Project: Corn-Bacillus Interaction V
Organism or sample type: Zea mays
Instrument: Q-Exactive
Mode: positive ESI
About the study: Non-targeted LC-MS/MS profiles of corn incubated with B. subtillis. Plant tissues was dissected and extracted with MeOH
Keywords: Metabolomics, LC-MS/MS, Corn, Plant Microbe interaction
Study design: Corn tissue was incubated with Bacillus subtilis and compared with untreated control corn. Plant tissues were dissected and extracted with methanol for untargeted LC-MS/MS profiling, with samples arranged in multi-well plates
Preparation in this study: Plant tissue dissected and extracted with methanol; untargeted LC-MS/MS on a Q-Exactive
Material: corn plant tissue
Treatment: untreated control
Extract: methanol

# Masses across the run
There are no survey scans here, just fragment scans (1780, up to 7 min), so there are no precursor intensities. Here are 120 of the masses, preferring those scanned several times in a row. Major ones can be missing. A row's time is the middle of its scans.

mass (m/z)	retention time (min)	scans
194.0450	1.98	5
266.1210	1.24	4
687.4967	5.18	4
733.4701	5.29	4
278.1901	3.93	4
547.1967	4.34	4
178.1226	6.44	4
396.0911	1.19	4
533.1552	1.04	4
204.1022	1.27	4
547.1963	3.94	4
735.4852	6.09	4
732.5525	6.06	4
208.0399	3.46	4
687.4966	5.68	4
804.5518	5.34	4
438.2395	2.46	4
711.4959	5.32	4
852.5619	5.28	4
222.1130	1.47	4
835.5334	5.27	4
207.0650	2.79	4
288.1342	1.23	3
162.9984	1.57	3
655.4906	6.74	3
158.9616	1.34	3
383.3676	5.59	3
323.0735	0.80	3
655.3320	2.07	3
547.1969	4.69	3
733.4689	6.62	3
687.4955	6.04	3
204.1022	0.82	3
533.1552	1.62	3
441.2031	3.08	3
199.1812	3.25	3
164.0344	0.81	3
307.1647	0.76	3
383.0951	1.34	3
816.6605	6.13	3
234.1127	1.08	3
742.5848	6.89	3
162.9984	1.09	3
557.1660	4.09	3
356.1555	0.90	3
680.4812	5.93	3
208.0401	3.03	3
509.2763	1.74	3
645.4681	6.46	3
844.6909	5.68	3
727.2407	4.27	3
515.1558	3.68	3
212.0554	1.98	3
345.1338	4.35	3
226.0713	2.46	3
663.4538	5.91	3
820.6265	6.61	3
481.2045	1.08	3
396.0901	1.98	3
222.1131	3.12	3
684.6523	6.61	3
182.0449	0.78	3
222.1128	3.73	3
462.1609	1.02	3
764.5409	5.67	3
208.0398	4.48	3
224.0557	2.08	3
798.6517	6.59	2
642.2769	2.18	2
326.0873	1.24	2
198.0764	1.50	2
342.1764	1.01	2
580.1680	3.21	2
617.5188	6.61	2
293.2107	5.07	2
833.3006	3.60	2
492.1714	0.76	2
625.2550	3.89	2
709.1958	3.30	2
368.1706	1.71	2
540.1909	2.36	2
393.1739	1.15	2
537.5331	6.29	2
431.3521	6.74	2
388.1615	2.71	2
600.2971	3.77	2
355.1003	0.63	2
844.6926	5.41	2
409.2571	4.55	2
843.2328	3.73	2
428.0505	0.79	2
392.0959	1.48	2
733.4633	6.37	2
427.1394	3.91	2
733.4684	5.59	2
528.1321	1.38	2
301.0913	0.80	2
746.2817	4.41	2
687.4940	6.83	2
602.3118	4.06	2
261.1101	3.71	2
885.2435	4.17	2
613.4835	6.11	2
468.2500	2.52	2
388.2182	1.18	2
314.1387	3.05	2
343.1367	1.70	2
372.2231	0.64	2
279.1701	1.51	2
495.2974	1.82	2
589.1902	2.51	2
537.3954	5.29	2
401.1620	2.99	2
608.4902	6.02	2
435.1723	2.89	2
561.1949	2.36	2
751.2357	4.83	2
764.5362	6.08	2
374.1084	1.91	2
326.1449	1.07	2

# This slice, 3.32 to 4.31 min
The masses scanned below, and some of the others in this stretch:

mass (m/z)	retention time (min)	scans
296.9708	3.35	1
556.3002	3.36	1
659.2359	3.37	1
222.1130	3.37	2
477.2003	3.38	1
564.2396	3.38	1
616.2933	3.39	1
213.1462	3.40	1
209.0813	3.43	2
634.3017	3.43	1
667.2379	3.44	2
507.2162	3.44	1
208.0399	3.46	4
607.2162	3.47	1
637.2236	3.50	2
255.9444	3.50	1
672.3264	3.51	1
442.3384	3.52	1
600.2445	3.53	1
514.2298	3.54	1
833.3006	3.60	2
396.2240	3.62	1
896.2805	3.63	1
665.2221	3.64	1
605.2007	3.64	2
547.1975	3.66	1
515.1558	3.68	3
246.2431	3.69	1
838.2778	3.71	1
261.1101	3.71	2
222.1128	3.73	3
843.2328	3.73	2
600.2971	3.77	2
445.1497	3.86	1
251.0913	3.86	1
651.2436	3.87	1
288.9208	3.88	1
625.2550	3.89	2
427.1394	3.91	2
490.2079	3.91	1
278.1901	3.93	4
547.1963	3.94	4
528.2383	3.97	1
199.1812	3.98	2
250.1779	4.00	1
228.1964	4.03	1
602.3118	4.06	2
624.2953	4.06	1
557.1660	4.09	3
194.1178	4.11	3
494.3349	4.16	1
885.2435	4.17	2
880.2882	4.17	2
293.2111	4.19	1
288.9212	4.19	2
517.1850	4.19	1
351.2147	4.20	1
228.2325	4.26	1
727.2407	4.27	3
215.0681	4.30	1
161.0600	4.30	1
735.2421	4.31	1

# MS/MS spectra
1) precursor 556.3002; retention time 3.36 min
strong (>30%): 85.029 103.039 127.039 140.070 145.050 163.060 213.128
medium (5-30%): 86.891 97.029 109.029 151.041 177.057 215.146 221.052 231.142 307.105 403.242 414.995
Ion formula C24H46NO13+; adduct and structure open. Estimated probability 0.97. Class: Saccharolipids.
Fragment ions: 213.128 C15H17O+; 177.057 C13H7N+•; 163.060 C6H11O5+; 145.050 C6H9O4+; 127.039 C6H7O3+; 109.029 C6H5O2+; 103.039 C4H7O3+; 97.029 C5H5O2+; 85.029 C4H5O2+

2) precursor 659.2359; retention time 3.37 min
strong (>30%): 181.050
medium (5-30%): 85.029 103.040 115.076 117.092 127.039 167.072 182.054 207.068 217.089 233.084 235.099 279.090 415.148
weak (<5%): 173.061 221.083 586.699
Ion C33H39O14+, likely [M+H]+ of C33H38O14; structure open. A better scan would help confirm this. Estimated probability 0.88.
Fragment ions: 181.050 C9H9O4+; 127.039 C6H7O3+; 103.040 C4H7O3+; 85.029 C4H5O2+

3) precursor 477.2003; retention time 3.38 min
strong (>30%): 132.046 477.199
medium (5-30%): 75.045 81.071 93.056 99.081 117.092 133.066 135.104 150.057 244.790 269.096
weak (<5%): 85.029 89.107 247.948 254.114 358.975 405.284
Ion C25H30N2NaO6+, likely [M+Na]+ of C25H30N2O6; structure open. Estimated probability 0.93. Class: Cinnamic acids and derivatives. Another ion of the same compound would help confirm this.
Fragment ions: 477.199 precursor; 254.114 C14H17NNaO2+; 135.104 C9H13N+•; 117.092 C6H13O2+; 99.081 C6H11O+; 93.056 C3H9O3+; 89.107 C4H13N2+; 85.029 C4H5O2+; 81.071 C6H9+; 75.045 C3H7O2+

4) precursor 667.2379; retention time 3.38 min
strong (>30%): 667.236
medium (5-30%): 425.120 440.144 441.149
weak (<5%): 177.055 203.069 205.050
Tentatively COc1cc(C(O)C(CO)Oc2c(OC)cc(C3OCC4C(c5cc(OC)c(O)c(OC)c5)OCC34)cc2OC)cc(OC)c1O or a related isomer (C33H40O13, [M+Na]+). Estimated probability 0.52.
Fragment ions: 667.236 precursor; 440.144 C22H25NaO8+•; 425.120 C21H22NaO8+; 205.050 C11H9O4+; 177.055 C10H9O3+
Candidates for C33H40O13 [M+Na]+, with the chance of each: COc1cc(C(O)C(CO)Oc2c(OC)cc(C3OCC4C(c5cc(OC)c(O)c(OC)c5)OCC34)cc2OC)cc(OC)c1O 23%; COc1cc(C2OCC3C(c4cc(OC)c(OC(CO)C(O)c5ccc(OC)c(O)c5OC)c(OC)c4)OCC23)cc(OC)c1O 13%; none of these 64%

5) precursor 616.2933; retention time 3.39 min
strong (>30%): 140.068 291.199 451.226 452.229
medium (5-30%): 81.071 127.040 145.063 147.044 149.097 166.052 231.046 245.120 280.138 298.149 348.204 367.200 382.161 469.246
Small ions: 81.071 C6H9+.

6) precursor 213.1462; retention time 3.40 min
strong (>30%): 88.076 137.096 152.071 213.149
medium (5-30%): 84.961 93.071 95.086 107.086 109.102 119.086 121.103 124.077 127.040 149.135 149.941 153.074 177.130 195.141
Tentative composition C12H21O3+. Some main peaks are unassigned, so the spectrum may be mixed.

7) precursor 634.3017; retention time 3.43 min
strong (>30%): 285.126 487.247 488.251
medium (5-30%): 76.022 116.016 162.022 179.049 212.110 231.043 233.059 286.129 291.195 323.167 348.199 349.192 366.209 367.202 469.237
Ion C28H48N3O11S+, likely [M+H]+ of C28H47N3O11S; structure open. Estimated probability 0.76.
Fragment ions: 487.247 C23H39N2O7S+; 469.237 C23H37N2O6S+; 366.209 C20H32NO3S+; 348.199 C20H30NO2S+; 323.167 C18H27O3S+; 291.195 C18H27O3+; 233.059 C8H13N2O4S+; 212.110 C11H18NOS+; 162.022 C5H8NO3S+; 116.016 C4H6NOS+; 76.022 C2H6NS+
Candidates for C28H47N3O11S [M+H]+, with the chance of each: CCCCCC(O)C=CC1C(SCC(NC(=O)CCC(N)C(=O)O)C(=O)NCC(=O)O)CC(O)C1CC(O)CCC(=O)O (in silico) 15%; none of these 85%

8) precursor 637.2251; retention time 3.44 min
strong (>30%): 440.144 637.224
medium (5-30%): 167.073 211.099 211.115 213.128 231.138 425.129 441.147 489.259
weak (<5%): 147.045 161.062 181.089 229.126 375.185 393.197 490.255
Tentatively buddlenol C, COc1cc(C(O)C(CO)Oc2c(OC)cc(C3OCC4C(c5cc(OC)c(O)c(OC)c5)OCC34)cc2OC)ccc1O or a related isomer (C32H38O12, [M+Na]+). A better scan would help confirm this. Estimated probability 0.52.
Fragment ions: 637.224 precursor; 440.144 C22H25NaO8+•; 231.138 C15H19O2+; 213.128 C15H17O+
Candidates for C32H38O12 [M+Na]+, with the chance of each: buddlenol C, COc1cc(C(O)C(CO)Oc2c(OC)cc(C3OCC4C(c5cc(OC)c(O)c(OC)c5)OCC34)cc2OC)ccc1O 36%; COc1cc(C(O)C(OC)Oc2c(OC)cc(C3OCC4C(c5cc(OC)c(O)c(OC)c5)OCC34)cc2OC)ccc1O 3%; COc1cc(C(O)C(CO)Oc2c(OC)cc(C3OC(c4cc(OC)c(O)c(OC)c4)C4COCC34)cc2OC)ccc1O 3%; COc1cc(C2OCC3C(c4cc(OC)c(OC(CO)C(O)c5cccc(O)c5OC)c(OC)c4)OCC23)cc(OC)c1O 3%; COc1ccc(C(O)C(CO)Oc2c(OC)cc(C3OCC4C(c5cc(OC)c(O)c(OC)c5)OCC34)cc2OC)cc1O 3%; none of these 52%

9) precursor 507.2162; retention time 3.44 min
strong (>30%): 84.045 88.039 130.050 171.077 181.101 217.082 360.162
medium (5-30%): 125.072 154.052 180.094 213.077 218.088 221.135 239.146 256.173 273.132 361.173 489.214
Formula candidates: C25H35N2O7S+ 0.18. Small ions: 171.077 C7H11N2O3+, 130.050 C5H8NO3+, 88.039 C3H6NO2+, 84.045 C4H6NO+.

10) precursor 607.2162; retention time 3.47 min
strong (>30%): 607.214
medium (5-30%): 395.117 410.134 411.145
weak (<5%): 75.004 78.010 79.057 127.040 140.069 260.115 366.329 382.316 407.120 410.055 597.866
Ion C31H36NaO11+, likely [M+Na]+ of C31H36O11; structure open. A better scan would help confirm this. Estimated probability 0.79.
Fragment ions: 607.214 precursor; 411.145 C23H23O7+; 410.134 C21H23NaO7+•; 127.040 C6H7O3+
Candidates for C31H36O11 [M+Na]+, with the chance of each: Hedyotol C, COc1cc(C(O)C(CO)Oc2c(OC)cc(C3OCC4C(c5ccc(O)c(OC)c5)OCC34)cc2OC)ccc1O 21%; buddlenol B, COc1cc(C(O)C(CO)Oc2c(OC)cc(C3Oc4c(OC)cc(C=CCO)cc4C3CO)cc2OC)ccc1O 10%; COc1ccc(C(O)C(CO)Oc2c(OC)cc(C3OCC4C(c5ccc(O)c(OC)c5)OCC34)cc2OC)cc1O 4%; none of these 65%

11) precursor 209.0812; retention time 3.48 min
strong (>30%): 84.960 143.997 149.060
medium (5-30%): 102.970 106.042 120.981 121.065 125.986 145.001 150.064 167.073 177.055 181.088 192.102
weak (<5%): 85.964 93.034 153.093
Ion formula C11H13O4+; adduct and structure open. A better scan would help confirm this. Some main peaks are unassigned, so the spectrum may be mixed.

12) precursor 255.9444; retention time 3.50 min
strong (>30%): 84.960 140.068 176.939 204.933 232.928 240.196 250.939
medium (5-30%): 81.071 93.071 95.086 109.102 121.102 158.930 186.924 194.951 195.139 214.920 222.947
Likely inorganic or metal-containing ion. Estimated probability 0.80.

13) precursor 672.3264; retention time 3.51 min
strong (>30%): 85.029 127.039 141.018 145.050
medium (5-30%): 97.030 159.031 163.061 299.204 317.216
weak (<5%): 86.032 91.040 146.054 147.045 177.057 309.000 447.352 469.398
Small ions: 141.018 C6H5O4+, 127.039 C6H7O3+, 85.029 C4H5O2+.

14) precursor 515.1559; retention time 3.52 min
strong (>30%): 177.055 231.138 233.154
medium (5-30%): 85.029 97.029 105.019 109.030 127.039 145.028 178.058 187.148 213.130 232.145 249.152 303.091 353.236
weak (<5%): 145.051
Ion C26H27O11+, likely [M+H]+ of C26H26O11; structure open. Estimated probability 0.74.
Fragment ions: 233.154 C15H21O2+; 231.138 C15H19O2+; 187.148 C14H19+; 177.055 C10H9O3+; 145.028 C9H5O2+; 127.039 C6H7O3+; 97.029 C5H5O2+; 85.029 C4H5O2+

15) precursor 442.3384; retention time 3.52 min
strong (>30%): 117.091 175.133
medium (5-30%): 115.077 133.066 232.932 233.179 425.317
Tentatively PPG (7), CC(O)COC(C)COC(C)COC(C)COC(C)COC(C)COC(C)CO or a related isomer (C21H44O8, [M+NH4]+). Another ion of the same compound would help confirm this. Estimated probability 0.54.
Fragment ions: 175.133 C9H19O3+; 117.091 C6H13O2+

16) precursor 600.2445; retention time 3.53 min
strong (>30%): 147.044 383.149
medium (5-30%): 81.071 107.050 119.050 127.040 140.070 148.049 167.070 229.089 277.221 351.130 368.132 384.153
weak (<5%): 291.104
Tentative composition C31H38NO11+. Another ion of the same compound would help confirm this. Estimated probability 0.59.
Fragment ions: 383.149 C22H23O6+; 351.130 C14H23O10+; 167.070 C9H11O3+; 147.044 C9H7O2+; 107.050 C7H7O+; 81.071 C6H9+

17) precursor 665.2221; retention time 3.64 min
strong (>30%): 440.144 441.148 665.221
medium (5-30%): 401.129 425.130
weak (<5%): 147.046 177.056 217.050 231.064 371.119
Ion C33H38NaO13+, likely [M+Na]+ of C33H38O13; structure open. Estimated probability 0.95. Class: Furanoid lignans.
Fragment ions: 665.221 precursor; 440.144 C22H25NaO8+•; 425.130 C16H25O13+; 371.119 C13H23O12+; 231.064 C13H11O4+; 217.050 C12H9O4+
Candidates for C33H38O13 [M+Na]+, with the chance of each: HDPP-syringaresinol, COc1cc(C(=O)C(CO)Oc2c(OC)cc(C3OCC4C(c5cc(OC)c(O)c(OC)c5)OCC34)cc2OC)cc(OC)c1O (in silico) 23%; none of these 77%

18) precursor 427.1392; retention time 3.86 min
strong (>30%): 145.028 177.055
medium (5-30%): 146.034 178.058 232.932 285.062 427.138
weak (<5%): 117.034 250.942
Ion formula C23H23O8+; adduct and structure open. Another ion of the same compound would help confirm this. Estimated probability 0.96.
Fragment ions: 427.138 precursor; 177.055 C10H9O3+; 145.028 C9H5O2+; 117.034 C8H5O+

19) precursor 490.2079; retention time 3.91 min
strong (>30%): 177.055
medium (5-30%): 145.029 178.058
Ion formula C25H32NO9+; adduct and structure open. Estimated probability 0.97.
Fragment ions: 177.055 C10H9O3+; 145.029 C9H5O2+

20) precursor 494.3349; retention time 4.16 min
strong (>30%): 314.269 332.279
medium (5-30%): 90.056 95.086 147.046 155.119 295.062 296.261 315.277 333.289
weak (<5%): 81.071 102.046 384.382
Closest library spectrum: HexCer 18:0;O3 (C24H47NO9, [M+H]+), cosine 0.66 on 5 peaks; too weak to name it. Small ions: 95.086 C7H11+, 90.056 C3H8NO2+.

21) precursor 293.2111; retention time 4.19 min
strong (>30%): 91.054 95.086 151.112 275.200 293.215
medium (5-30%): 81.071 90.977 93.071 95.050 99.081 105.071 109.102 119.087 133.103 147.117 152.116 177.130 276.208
Formula candidates: C18H29O3+ 0.94. Assuming C18H29O3+: peaks explained: 275.200 C18H27O2+, 151.112 C10H15O+, 147.117 C11H15+, 109.102 C8H13+, 105.071 C8H9+, 99.081 C6H11O+, 95.086 C7H11+, 95.050 C6H7O+, 91.054 C7H7+, 81.071 C6H9+. Neutral losses: H2O to 275.200.

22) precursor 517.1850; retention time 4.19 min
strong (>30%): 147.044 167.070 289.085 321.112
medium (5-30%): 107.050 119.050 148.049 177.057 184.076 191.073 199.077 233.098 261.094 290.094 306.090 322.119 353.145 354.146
Ion C30H29O8+, likely [M+H]+ of C30H28O8; structure open. Estimated probability 0.78.
Fragment ions: 321.112 C20H17O4+; 289.085 C19H13O3+; 167.070 C9H11O3+; 147.044 C9H7O2+; 119.050 C8H7O+; 107.050 C7H7O+

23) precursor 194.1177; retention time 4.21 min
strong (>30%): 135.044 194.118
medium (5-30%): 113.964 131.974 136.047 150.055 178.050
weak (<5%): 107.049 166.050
Ion C11H16NO2+, likely [M+H]+ of C11H15NO2; structure open. Estimated probability 0.74.
Fragment ions: 194.118 precursor; 150.055 C8H8NO2+ loss of C3H8; 135.044 C8H7O2+ loss of C3H9N; 107.049 C7H7O+ loss of C4H9NO

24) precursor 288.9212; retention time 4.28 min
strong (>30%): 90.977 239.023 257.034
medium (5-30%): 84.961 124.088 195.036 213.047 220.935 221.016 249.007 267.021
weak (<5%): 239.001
Likely inorganic or metal-containing ion. A better scan would help confirm this. Estimated probability 0.78.

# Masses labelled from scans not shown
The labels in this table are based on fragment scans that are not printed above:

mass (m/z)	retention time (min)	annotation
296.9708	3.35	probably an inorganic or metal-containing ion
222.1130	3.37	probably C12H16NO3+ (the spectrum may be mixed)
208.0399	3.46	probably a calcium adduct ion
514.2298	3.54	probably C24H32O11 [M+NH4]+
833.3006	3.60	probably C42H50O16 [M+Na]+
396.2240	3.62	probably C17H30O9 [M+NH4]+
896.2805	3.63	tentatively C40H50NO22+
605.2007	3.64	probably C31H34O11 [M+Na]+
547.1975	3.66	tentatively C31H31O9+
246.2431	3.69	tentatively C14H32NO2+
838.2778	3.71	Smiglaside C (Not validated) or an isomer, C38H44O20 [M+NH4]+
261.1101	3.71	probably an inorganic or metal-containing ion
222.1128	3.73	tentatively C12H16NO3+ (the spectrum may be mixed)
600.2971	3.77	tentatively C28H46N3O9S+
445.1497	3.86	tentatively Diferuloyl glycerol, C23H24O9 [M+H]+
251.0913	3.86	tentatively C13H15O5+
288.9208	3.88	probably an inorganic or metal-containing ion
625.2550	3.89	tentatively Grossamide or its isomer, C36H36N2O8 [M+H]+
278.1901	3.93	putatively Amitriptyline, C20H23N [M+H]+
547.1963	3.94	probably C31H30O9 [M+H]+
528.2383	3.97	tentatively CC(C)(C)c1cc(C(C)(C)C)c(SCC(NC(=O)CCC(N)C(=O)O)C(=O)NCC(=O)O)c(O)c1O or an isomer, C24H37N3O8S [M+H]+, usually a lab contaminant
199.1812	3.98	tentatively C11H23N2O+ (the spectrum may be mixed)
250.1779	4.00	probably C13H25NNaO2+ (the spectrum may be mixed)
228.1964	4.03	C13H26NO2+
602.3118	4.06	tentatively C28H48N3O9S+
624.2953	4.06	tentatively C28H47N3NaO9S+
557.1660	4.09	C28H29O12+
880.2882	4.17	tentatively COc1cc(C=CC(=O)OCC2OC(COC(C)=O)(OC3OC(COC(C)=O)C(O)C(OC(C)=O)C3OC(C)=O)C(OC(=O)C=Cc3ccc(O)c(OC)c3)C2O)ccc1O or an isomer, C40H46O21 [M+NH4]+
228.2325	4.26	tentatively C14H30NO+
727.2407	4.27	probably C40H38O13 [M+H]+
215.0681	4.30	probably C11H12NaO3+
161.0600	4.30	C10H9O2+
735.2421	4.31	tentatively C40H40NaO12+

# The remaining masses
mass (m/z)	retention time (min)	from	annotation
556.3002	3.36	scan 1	C24H46NO13+
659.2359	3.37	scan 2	probably C33H38O14 [M+H]+
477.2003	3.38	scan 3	probably C25H30N2O6 [M+Na]+
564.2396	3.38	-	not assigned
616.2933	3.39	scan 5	not assigned
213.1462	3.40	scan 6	tentatively C12H21O3+ (the spectrum may be mixed)
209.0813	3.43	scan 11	probably C11H13O4+ (the spectrum may be mixed)
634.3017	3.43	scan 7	probably C28H47N3O11S [M+H]+
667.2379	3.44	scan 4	tentatively COc1cc(C(O)C(CO)Oc2c(OC)cc(C3OCC4C(c5cc(OC)c(O)c(OC)c5)OCC34)cc2OC)cc(OC)c1O or an isomer, C33H40O13 [M+Na]+
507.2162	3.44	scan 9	not assigned
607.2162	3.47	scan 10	probably C31H36O11 [M+Na]+
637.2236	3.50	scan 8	tentatively buddlenol C or an isomer, C32H38O12 [M+Na]+
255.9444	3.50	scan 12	probably an inorganic or metal-containing ion
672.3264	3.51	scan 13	not assigned
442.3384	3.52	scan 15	tentatively PPG (7) or an isomer, C21H44O8 [M+NH4]+, usually a lab contaminant
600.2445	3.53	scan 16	tentatively C31H38NO11+
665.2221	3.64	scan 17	probably C33H38O13 [M+Na]+
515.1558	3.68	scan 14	probably C26H26O11 [M+H]+
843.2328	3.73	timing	probably [M+Na]+ of the molecule that gives 838.2778 (Smiglaside C (Not validated) or an isomer)
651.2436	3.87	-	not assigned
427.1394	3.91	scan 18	probably C23H23O8+
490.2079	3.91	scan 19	C25H32NO9+
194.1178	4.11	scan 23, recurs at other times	probably C11H15NO2 [M+H]+ (perhaps background, or a peak's tail)
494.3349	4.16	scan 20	not assigned
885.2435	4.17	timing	probably [M+Na]+ of the molecule that gives 880.2882 (C40H46O21)
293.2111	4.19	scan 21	not assigned
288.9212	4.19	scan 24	probably an inorganic or metal-containing ion
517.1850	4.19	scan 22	probably C30H28O8 [M+H]+
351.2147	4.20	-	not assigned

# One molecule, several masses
- At 3.71 min, 2 masses probably come from one molecule, Smiglaside C (Not validated) or an isomer (C38H44O20): 838.2778 [M+NH4]+ and 843.2328 [M+Na]+.
- At 4.17 min, 2 masses probably come from one molecule, tentatively COc1cc(C=CC(=O)OCC2OC(COC(C)=O)(OC3OC(COC(C)=O)C(O)C(OC(C)=O)C3OC(C)=O)C(OC(=O)C=Cc3ccc(O)c(OC)c3)C2O)ccc1O or an isomer (C40H46O21): 880.2882 [M+NH4]+ and 885.2435 [M+Na]+.